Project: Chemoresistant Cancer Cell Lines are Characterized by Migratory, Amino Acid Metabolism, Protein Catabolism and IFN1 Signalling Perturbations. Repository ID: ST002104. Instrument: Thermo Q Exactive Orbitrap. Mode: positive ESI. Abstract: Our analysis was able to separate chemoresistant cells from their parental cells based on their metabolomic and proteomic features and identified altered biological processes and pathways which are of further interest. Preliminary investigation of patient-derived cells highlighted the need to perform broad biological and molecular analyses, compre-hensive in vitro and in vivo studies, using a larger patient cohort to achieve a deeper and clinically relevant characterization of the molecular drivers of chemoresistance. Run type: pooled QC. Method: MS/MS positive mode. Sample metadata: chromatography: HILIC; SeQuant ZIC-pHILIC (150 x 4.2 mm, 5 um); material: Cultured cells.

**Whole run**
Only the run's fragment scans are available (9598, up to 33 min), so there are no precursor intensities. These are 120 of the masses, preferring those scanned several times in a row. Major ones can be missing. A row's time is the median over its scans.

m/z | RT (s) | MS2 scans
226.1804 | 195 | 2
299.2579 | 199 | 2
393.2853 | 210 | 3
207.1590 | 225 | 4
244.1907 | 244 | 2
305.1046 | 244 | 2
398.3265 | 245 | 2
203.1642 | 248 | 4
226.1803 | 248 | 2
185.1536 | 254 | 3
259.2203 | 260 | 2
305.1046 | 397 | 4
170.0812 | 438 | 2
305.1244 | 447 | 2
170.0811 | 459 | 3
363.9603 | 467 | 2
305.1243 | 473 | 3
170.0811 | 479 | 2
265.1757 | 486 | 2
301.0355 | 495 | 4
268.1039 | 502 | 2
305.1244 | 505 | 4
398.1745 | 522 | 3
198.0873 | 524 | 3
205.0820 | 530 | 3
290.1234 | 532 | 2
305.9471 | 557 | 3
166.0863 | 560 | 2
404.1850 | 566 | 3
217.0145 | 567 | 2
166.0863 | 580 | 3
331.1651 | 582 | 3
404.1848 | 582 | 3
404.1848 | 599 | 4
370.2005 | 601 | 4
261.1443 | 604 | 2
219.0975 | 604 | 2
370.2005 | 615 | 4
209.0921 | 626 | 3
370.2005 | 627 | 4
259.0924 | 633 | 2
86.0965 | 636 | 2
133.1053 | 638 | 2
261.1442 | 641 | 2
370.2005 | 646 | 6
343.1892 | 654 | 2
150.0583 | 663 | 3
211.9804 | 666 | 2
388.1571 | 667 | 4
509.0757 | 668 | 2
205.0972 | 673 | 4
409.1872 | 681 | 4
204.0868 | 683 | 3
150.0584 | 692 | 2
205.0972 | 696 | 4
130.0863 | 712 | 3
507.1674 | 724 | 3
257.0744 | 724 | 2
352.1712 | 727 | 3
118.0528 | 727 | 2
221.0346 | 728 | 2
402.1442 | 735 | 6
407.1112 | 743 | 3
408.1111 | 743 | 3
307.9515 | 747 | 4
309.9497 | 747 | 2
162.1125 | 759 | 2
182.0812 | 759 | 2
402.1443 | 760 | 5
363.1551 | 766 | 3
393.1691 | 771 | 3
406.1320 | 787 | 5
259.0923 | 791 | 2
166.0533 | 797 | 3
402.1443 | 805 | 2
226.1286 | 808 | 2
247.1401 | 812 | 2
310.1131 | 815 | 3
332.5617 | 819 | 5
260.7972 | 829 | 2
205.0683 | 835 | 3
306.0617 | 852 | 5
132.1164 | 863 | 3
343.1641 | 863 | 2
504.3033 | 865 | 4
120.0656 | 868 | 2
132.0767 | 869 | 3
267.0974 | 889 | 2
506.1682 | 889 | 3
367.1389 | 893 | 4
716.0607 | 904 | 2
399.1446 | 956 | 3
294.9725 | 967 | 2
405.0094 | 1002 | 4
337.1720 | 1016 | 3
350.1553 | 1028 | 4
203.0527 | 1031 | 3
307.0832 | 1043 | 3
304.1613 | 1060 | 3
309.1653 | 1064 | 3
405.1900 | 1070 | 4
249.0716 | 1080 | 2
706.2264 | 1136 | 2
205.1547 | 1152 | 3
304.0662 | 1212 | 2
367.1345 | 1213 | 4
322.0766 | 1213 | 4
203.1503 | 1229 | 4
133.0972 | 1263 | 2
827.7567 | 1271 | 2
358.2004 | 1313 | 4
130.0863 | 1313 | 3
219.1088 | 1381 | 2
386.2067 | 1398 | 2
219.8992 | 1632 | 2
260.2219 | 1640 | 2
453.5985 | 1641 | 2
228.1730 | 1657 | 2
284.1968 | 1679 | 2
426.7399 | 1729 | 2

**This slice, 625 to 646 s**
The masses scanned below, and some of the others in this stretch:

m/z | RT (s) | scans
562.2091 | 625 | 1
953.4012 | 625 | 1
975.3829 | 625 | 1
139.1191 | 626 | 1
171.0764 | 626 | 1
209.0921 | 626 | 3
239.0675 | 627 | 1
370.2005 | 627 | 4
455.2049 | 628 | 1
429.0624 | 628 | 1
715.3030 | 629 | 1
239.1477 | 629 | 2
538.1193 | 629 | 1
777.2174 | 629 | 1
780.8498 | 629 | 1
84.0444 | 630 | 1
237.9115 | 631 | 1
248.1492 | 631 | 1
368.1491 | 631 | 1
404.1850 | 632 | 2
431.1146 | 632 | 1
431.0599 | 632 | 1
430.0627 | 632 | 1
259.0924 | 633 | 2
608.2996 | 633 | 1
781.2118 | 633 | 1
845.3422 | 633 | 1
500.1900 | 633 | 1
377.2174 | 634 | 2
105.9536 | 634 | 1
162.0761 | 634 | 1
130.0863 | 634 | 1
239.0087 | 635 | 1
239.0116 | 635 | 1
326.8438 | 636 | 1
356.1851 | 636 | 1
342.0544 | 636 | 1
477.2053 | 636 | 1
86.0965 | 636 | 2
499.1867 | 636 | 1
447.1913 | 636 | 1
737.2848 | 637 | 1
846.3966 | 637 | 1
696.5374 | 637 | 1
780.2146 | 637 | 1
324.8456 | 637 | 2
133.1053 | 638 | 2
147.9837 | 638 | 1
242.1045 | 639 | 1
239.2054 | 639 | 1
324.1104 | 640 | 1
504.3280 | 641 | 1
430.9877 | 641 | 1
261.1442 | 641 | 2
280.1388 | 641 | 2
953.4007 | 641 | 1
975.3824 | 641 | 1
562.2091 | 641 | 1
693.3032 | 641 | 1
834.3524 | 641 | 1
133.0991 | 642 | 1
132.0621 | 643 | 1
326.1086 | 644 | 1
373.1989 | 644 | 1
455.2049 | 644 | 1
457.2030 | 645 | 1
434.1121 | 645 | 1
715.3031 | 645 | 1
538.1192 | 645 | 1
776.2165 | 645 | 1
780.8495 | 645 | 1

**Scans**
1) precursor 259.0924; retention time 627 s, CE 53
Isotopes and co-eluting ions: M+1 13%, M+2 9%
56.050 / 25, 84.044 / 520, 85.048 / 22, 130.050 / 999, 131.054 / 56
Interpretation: Ion formula C10H15N2O6+; adduct and structure open. Likely class: Carboxylic acids and derivatives.
Annotated peaks:
- 84.044 C4H6NO+
- 130.050 C5H8NO3+

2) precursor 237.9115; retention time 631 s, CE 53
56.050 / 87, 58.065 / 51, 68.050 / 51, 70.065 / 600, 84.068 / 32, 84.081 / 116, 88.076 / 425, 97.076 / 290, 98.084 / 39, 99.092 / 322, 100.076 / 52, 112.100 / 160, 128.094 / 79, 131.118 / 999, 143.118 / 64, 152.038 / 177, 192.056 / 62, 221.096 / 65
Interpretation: Formula: undetermined. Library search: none.

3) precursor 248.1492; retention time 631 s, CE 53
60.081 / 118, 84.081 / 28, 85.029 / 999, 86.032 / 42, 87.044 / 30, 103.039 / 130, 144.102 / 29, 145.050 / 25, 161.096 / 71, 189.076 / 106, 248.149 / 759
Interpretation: [M+H]+ of CAR 4:0;O, C11H21NO5; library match, given at the level the spectrum supports. Only the carbons, unsaturation and extra oxygens of the chain are known. Compound class: acylcarnitine.
Annotated peaks:
- 60.081 C3H10N+
- 85.029 C4H5O2+
- 103.039 C4H7O3+
- 144.102 C7H14NO2+
- 189.076 C8H13O5+
- 248.149 C11H22NO5+ precursor

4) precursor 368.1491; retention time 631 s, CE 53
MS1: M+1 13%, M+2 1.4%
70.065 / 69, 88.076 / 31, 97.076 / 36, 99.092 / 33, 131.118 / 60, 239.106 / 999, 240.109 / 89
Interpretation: Mass differences fit C5H7NO3 to 239.106. Low-mass fragments fit 131.118 C6H15N2O+, 70.065 C4H8N+. Candidate ion formulas, none certain: C13H26N3O7S+ 0.39. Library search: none.

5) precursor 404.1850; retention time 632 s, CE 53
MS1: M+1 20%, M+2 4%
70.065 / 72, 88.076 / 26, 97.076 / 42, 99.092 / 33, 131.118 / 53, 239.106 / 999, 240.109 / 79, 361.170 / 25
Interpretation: Candidate ion formulas, none certain: C17H30N3O6S+ 0.87. If right, neutral C17H29N3O6S, [M+H]+. Assuming C17H30N3O6S+: fragment formulas: 239.106 C8H19N2O4S+, 131.118 C6H15N2O+, 97.076 C5H9N2+, 70.065 C4H8N+. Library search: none.

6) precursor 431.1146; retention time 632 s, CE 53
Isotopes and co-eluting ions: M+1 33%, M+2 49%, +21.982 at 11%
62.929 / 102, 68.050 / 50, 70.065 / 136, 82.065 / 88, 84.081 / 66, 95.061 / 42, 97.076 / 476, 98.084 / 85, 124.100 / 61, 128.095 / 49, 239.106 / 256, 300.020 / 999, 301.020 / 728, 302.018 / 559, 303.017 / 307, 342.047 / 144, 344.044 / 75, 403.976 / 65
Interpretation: Low-mass fragments fit 97.076 C5H9N2+, 84.081 C5H10N+, 82.065 C5H8N+, 70.065 C4H8N+, 68.050 C4H6N+. Formula: undetermined. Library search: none.

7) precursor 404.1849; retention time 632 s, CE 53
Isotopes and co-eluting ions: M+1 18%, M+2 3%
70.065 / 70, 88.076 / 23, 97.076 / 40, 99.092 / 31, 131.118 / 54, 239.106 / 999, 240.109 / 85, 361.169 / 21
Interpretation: Candidate ion formulas, none certain: C17H30N3O6S+ 0.87; C19H27N5O3P+ 0.09. If right, neutral C17H29N3O6S, [M+H]+. Assuming C17H30N3O6S+: assigned ions: 239.106 C8H19N2O4S+, 131.118 C6H15N2O+, 70.065 C4H8N+. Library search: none.

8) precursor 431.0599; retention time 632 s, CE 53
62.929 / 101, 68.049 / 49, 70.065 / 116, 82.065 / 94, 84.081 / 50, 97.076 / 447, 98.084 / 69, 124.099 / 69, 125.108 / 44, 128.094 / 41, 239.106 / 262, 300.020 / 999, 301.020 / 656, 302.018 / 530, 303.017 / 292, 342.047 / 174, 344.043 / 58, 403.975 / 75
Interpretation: Mass differences fit C5H7NO3 to 302.018. Low-mass fragments fit 97.076 C5H9N2+, 82.065 C5H8N+, 70.065 C4H8N+. Formula: undetermined. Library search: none. The spectrum may be mixed.

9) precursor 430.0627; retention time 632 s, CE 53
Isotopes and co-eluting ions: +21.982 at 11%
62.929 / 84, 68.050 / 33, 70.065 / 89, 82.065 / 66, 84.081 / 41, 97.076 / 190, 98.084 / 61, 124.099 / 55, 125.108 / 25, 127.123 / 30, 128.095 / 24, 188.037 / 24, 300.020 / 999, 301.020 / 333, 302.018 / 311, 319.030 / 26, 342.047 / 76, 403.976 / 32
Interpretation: Low-mass fragments fit 97.076 C5H9N2+, 82.065 C5H8N+, 70.065 C4H8N+. Formula: undetermined. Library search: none.

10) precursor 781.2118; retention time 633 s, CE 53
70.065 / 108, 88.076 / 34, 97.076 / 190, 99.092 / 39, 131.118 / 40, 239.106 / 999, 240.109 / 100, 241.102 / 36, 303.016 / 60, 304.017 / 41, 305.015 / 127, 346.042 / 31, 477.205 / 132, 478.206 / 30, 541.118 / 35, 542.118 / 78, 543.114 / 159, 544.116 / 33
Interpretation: Low-mass fragments fit 97.076 C5H9N2+, 70.065 C4H8N+. Formula: undetermined. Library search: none. The spectrum may be mixed.

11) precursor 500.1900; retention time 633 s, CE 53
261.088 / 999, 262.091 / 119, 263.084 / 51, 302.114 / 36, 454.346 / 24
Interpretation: Best ion formula, uncertain: C16H36N4NaO8S2+. What was isolated is the M+1 isotope of that ion.

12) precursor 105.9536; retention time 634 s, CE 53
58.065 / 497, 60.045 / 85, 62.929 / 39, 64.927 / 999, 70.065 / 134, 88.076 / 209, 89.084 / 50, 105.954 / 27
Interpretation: Formula: undetermined. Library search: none.

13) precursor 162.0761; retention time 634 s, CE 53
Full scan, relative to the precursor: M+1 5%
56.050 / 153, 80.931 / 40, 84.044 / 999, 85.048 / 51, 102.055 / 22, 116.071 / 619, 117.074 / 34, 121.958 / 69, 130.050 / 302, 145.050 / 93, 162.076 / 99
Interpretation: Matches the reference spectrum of Glutamic acid gamma methyl ester. Formula C6H11NO4, ion [M+H]+, structure C(=O)(CCC(N)C(=O)O)OC. Stereochemistry is not determined.
Annotated peaks:
- 56.050 C3H6N+
- 84.044 C4H6NO+
- 102.055 C4H8NO2+
- 116.071 C5H10NO2+
- 130.050 C5H8NO3+
- 145.050 C6H9O4+
- 162.076 C6H12NO4+ precursor

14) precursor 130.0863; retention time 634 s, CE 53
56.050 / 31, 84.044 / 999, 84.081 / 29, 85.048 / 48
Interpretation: Tentatively Pipecolic acid, O=C(O)C1CCCCN1 (C6H11NO2, [M+H]+). Likely class: Carboxylic acids and derivatives. The spectrum may be mixed.
Ranked candidates for C6H11NO2 [M+H]+:
- 0.65 Pipecolic acid, O=C(O)C1CCCCN1
- 0.35 none of these
Annotated peaks:
- 84.044 C4H6NO+

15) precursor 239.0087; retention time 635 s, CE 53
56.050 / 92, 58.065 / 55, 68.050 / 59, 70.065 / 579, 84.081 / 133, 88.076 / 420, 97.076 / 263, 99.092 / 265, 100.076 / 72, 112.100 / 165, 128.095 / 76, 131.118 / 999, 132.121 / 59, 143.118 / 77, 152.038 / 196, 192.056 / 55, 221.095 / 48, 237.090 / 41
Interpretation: Formula: undetermined. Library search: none. The spectrum may be mixed.

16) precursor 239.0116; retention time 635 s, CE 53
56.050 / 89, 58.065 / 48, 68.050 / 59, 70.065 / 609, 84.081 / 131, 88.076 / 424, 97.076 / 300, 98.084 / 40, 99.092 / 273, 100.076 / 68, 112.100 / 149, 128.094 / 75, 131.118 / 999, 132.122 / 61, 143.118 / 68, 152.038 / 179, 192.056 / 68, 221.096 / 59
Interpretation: Formula: undetermined. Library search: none. The spectrum may be mixed.

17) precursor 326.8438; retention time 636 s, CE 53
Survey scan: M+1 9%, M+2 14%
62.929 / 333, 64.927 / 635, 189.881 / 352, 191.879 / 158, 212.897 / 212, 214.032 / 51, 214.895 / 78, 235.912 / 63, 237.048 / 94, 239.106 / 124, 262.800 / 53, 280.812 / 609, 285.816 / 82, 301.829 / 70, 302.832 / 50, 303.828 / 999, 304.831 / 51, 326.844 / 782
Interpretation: Likely inorganic or metal-containing ion.

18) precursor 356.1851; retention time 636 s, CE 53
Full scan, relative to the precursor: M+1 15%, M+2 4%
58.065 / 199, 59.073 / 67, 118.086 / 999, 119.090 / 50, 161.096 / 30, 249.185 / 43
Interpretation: Candidate ion formulas, none certain: C21H26NO4+ 0.76; C13H30N3O6S+ 0.19. Assuming C21H26NO4+: fragments: 118.086 C5H12NO2+, 58.065 C3H8N+. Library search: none.

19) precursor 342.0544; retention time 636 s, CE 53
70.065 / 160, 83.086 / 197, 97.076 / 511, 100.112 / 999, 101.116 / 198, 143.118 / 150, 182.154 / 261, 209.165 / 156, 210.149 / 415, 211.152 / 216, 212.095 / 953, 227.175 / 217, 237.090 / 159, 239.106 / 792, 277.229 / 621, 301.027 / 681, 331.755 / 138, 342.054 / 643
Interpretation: Low-mass fragments fit 100.112 C6H14N+, 97.076 C5H9N2+, 83.086 C6H11+, 70.065 C4H8N+. Formula: undetermined. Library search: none. The spectrum may be mixed.

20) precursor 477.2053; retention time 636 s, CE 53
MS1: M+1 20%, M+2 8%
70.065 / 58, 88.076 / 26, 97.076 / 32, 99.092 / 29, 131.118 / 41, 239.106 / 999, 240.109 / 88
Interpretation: Ion formula C16H37N4O8S2+; adduct and structure open. Likely class: Diazinanes.
Annotated peaks:
- 70.065 C4H8N+
- 131.118 C6H15N2O+
- 239.106 C8H19N2O4S+

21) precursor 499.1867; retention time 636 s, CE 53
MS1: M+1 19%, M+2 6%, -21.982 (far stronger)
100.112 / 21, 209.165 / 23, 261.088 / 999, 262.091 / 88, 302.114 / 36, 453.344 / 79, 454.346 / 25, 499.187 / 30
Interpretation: Best ion formula, uncertain: C16H36N4NaO8S2+.

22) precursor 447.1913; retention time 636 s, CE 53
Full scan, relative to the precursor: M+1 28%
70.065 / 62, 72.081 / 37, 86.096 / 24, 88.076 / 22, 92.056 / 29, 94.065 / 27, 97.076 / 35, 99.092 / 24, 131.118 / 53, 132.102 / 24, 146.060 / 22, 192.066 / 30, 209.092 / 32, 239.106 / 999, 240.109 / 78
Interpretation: Low-mass fragments fit 131.118 C6H15N2O+, 70.065 C4H8N+. Formula: undetermined. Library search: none.

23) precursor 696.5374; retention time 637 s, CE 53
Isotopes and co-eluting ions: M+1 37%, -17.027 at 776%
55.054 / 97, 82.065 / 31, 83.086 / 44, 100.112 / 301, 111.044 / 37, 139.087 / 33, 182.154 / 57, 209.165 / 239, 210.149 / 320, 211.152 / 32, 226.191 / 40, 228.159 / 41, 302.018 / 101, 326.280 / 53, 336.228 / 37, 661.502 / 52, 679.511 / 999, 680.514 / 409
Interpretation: Tentatively O=C1CCCCC(=O)NCCCCCCNC(=O)CCCCC(=O)NCCCCCCNC(=O)CCCCC(=O)NCCCCCCN1 or a related isomer (C36H66N6O6, [M+NH4]+).
Ranked candidates for C36H66N6O6 [M+NH4]+:
- 0.36 O=C1CCCCC(=O)NCCCCCCNC(=O)CCCCC(=O)NCCCCCCNC(=O)CCCCC(=O)NCCCCCCN1
- 0.64 none of these
Annotated peaks:
- 55.054 C4H7+
- 83.086 C6H11+
- 100.112 C6H14N+
- 182.154 C11H20NO+
- 209.165 C12H21N2O+
- 210.149 C12H20NO2+
- 226.191 C12H24N3O+
- 228.159 C12H22NO3+
- 326.280 C18H36N3O2+
- 661.502 C36H65N6O5+
- 679.511 C36H67N6O6+

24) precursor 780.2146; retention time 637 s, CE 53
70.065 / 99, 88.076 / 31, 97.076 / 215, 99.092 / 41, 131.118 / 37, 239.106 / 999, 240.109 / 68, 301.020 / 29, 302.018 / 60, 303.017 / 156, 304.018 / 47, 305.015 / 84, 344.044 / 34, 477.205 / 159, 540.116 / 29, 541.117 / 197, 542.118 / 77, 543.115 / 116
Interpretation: Low-mass fragments fit 97.076 C5H9N2+, 70.065 C4H8N+. Formula: undetermined. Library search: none. The spectrum may be mixed.

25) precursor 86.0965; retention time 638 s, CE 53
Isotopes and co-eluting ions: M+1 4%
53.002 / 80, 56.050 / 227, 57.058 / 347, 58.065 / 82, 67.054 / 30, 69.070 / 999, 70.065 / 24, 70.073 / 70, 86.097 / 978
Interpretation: Ion formula C5H12N+; adduct and structure open. Possibly formed in the source.
Annotated peaks:
- 56.050 C3H6N+
- 58.065 C3H8N+
- 69.070 C5H9+
- 86.097 C5H12N+ precursor

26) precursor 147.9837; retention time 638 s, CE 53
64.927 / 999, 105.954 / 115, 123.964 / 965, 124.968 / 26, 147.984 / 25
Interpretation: Likely inorganic or metal-containing ion.

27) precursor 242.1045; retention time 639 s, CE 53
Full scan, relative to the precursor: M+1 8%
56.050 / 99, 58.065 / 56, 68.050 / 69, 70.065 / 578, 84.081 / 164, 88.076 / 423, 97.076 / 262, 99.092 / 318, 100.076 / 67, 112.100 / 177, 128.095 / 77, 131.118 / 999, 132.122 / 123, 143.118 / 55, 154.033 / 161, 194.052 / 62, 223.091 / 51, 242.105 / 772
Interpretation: Low-mass fragments fit 100.076 C5H10NO+, 99.092 C5H11N2+, 97.076 C5H9N2+, 88.076 C4H10NO+, 84.081 C5H10N+, 70.065 C4H8N+, 68.050 C4H6N+, 58.065 C3H8N+, 56.050 C3H6N+. Formula: undetermined. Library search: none.

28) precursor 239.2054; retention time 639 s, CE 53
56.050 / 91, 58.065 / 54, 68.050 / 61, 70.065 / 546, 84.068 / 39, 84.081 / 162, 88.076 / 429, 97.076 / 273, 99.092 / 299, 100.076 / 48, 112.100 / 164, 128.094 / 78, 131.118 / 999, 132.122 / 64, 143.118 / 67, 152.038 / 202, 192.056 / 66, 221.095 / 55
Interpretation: Formula: undetermined. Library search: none. The spectrum may be mixed.

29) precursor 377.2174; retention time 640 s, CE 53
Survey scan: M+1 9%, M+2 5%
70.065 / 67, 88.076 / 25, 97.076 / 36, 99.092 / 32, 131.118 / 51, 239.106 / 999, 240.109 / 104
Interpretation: Low-mass fragments fit 131.118 C6H15N2O+, 70.065 C4H8N+. Formula: undetermined. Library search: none.

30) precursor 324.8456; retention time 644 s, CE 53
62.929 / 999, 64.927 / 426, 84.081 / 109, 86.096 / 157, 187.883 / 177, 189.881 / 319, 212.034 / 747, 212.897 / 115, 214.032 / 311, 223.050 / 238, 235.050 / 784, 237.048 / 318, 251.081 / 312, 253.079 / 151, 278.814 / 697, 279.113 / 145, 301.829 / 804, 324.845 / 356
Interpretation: Low-mass fragments fit 86.096 C5H12N+, 84.081 C5H10N+. Formula: undetermined. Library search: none. The spectrum may be mixed.

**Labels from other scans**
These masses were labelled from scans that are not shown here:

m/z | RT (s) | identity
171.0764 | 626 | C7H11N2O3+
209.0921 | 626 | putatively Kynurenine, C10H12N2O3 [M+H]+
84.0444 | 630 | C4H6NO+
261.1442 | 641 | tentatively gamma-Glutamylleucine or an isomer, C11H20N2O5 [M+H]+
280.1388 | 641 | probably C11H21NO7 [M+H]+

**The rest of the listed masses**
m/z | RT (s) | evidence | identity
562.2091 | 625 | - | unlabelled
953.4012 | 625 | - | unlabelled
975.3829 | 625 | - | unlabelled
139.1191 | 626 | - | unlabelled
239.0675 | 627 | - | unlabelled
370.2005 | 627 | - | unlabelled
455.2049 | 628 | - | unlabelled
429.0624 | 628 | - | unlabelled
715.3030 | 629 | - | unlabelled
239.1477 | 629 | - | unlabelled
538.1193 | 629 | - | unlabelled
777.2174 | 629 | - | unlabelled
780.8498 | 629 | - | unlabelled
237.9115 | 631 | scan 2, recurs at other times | unlabelled (perhaps background, or a peak's tail)
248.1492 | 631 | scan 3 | putatively CAR 4:0;O, C11H21NO5 [M+H]+
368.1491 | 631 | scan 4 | unlabelled
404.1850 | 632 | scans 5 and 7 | unlabelled
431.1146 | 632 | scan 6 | unlabelled
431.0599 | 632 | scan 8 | unlabelled
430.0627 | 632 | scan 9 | unlabelled
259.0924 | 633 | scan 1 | C10H15N2O6+
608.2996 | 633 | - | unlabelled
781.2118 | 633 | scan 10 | unlabelled
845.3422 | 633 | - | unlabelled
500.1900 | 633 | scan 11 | perhaps an isotope peak of C16H36N4NaO8S2+
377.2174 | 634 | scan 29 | unlabelled
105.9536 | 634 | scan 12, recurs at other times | unlabelled (perhaps background, or a peak's tail)
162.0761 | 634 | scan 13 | putatively Glutamic acid gamma methyl ester, C6H11NO4 [M+H]+
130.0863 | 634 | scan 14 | tentatively Pipecolic acid, C6H11NO2 [M+H]+ (the spectrum may be mixed)
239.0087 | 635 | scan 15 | unlabelled
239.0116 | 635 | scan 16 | unlabelled
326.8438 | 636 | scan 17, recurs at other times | probably an inorganic or metal-containing ion (perhaps background, or a peak's tail)
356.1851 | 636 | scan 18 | unlabelled
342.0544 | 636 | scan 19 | unlabelled
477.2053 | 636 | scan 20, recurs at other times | C16H37N4O8S2+ (perhaps background, or a peak's tail)
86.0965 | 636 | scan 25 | C5H12N+
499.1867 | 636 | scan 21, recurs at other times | tentatively C16H36N4NaO8S2+ (perhaps background, or a peak's tail)
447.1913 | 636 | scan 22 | unlabelled
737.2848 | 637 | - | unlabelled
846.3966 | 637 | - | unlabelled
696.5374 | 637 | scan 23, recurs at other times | tentatively O=C1CCCCC(=O)NCCCCCCNC(=O)CCCCC(=O)NCCCCCCNC(=O)CCCCC(=O)NCCCCCCN1 or an isomer, C36H66N6O6 [M+NH4]+, usually a lab contaminant (perhaps background, or a peak's tail)
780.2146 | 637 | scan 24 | unlabelled
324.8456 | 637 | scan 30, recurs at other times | unlabelled (perhaps background, or a peak's tail)
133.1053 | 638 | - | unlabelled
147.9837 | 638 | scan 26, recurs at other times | probably an inorganic or metal-containing ion (perhaps background, or a peak's tail)
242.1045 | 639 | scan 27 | unlabelled
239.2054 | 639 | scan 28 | unlabelled
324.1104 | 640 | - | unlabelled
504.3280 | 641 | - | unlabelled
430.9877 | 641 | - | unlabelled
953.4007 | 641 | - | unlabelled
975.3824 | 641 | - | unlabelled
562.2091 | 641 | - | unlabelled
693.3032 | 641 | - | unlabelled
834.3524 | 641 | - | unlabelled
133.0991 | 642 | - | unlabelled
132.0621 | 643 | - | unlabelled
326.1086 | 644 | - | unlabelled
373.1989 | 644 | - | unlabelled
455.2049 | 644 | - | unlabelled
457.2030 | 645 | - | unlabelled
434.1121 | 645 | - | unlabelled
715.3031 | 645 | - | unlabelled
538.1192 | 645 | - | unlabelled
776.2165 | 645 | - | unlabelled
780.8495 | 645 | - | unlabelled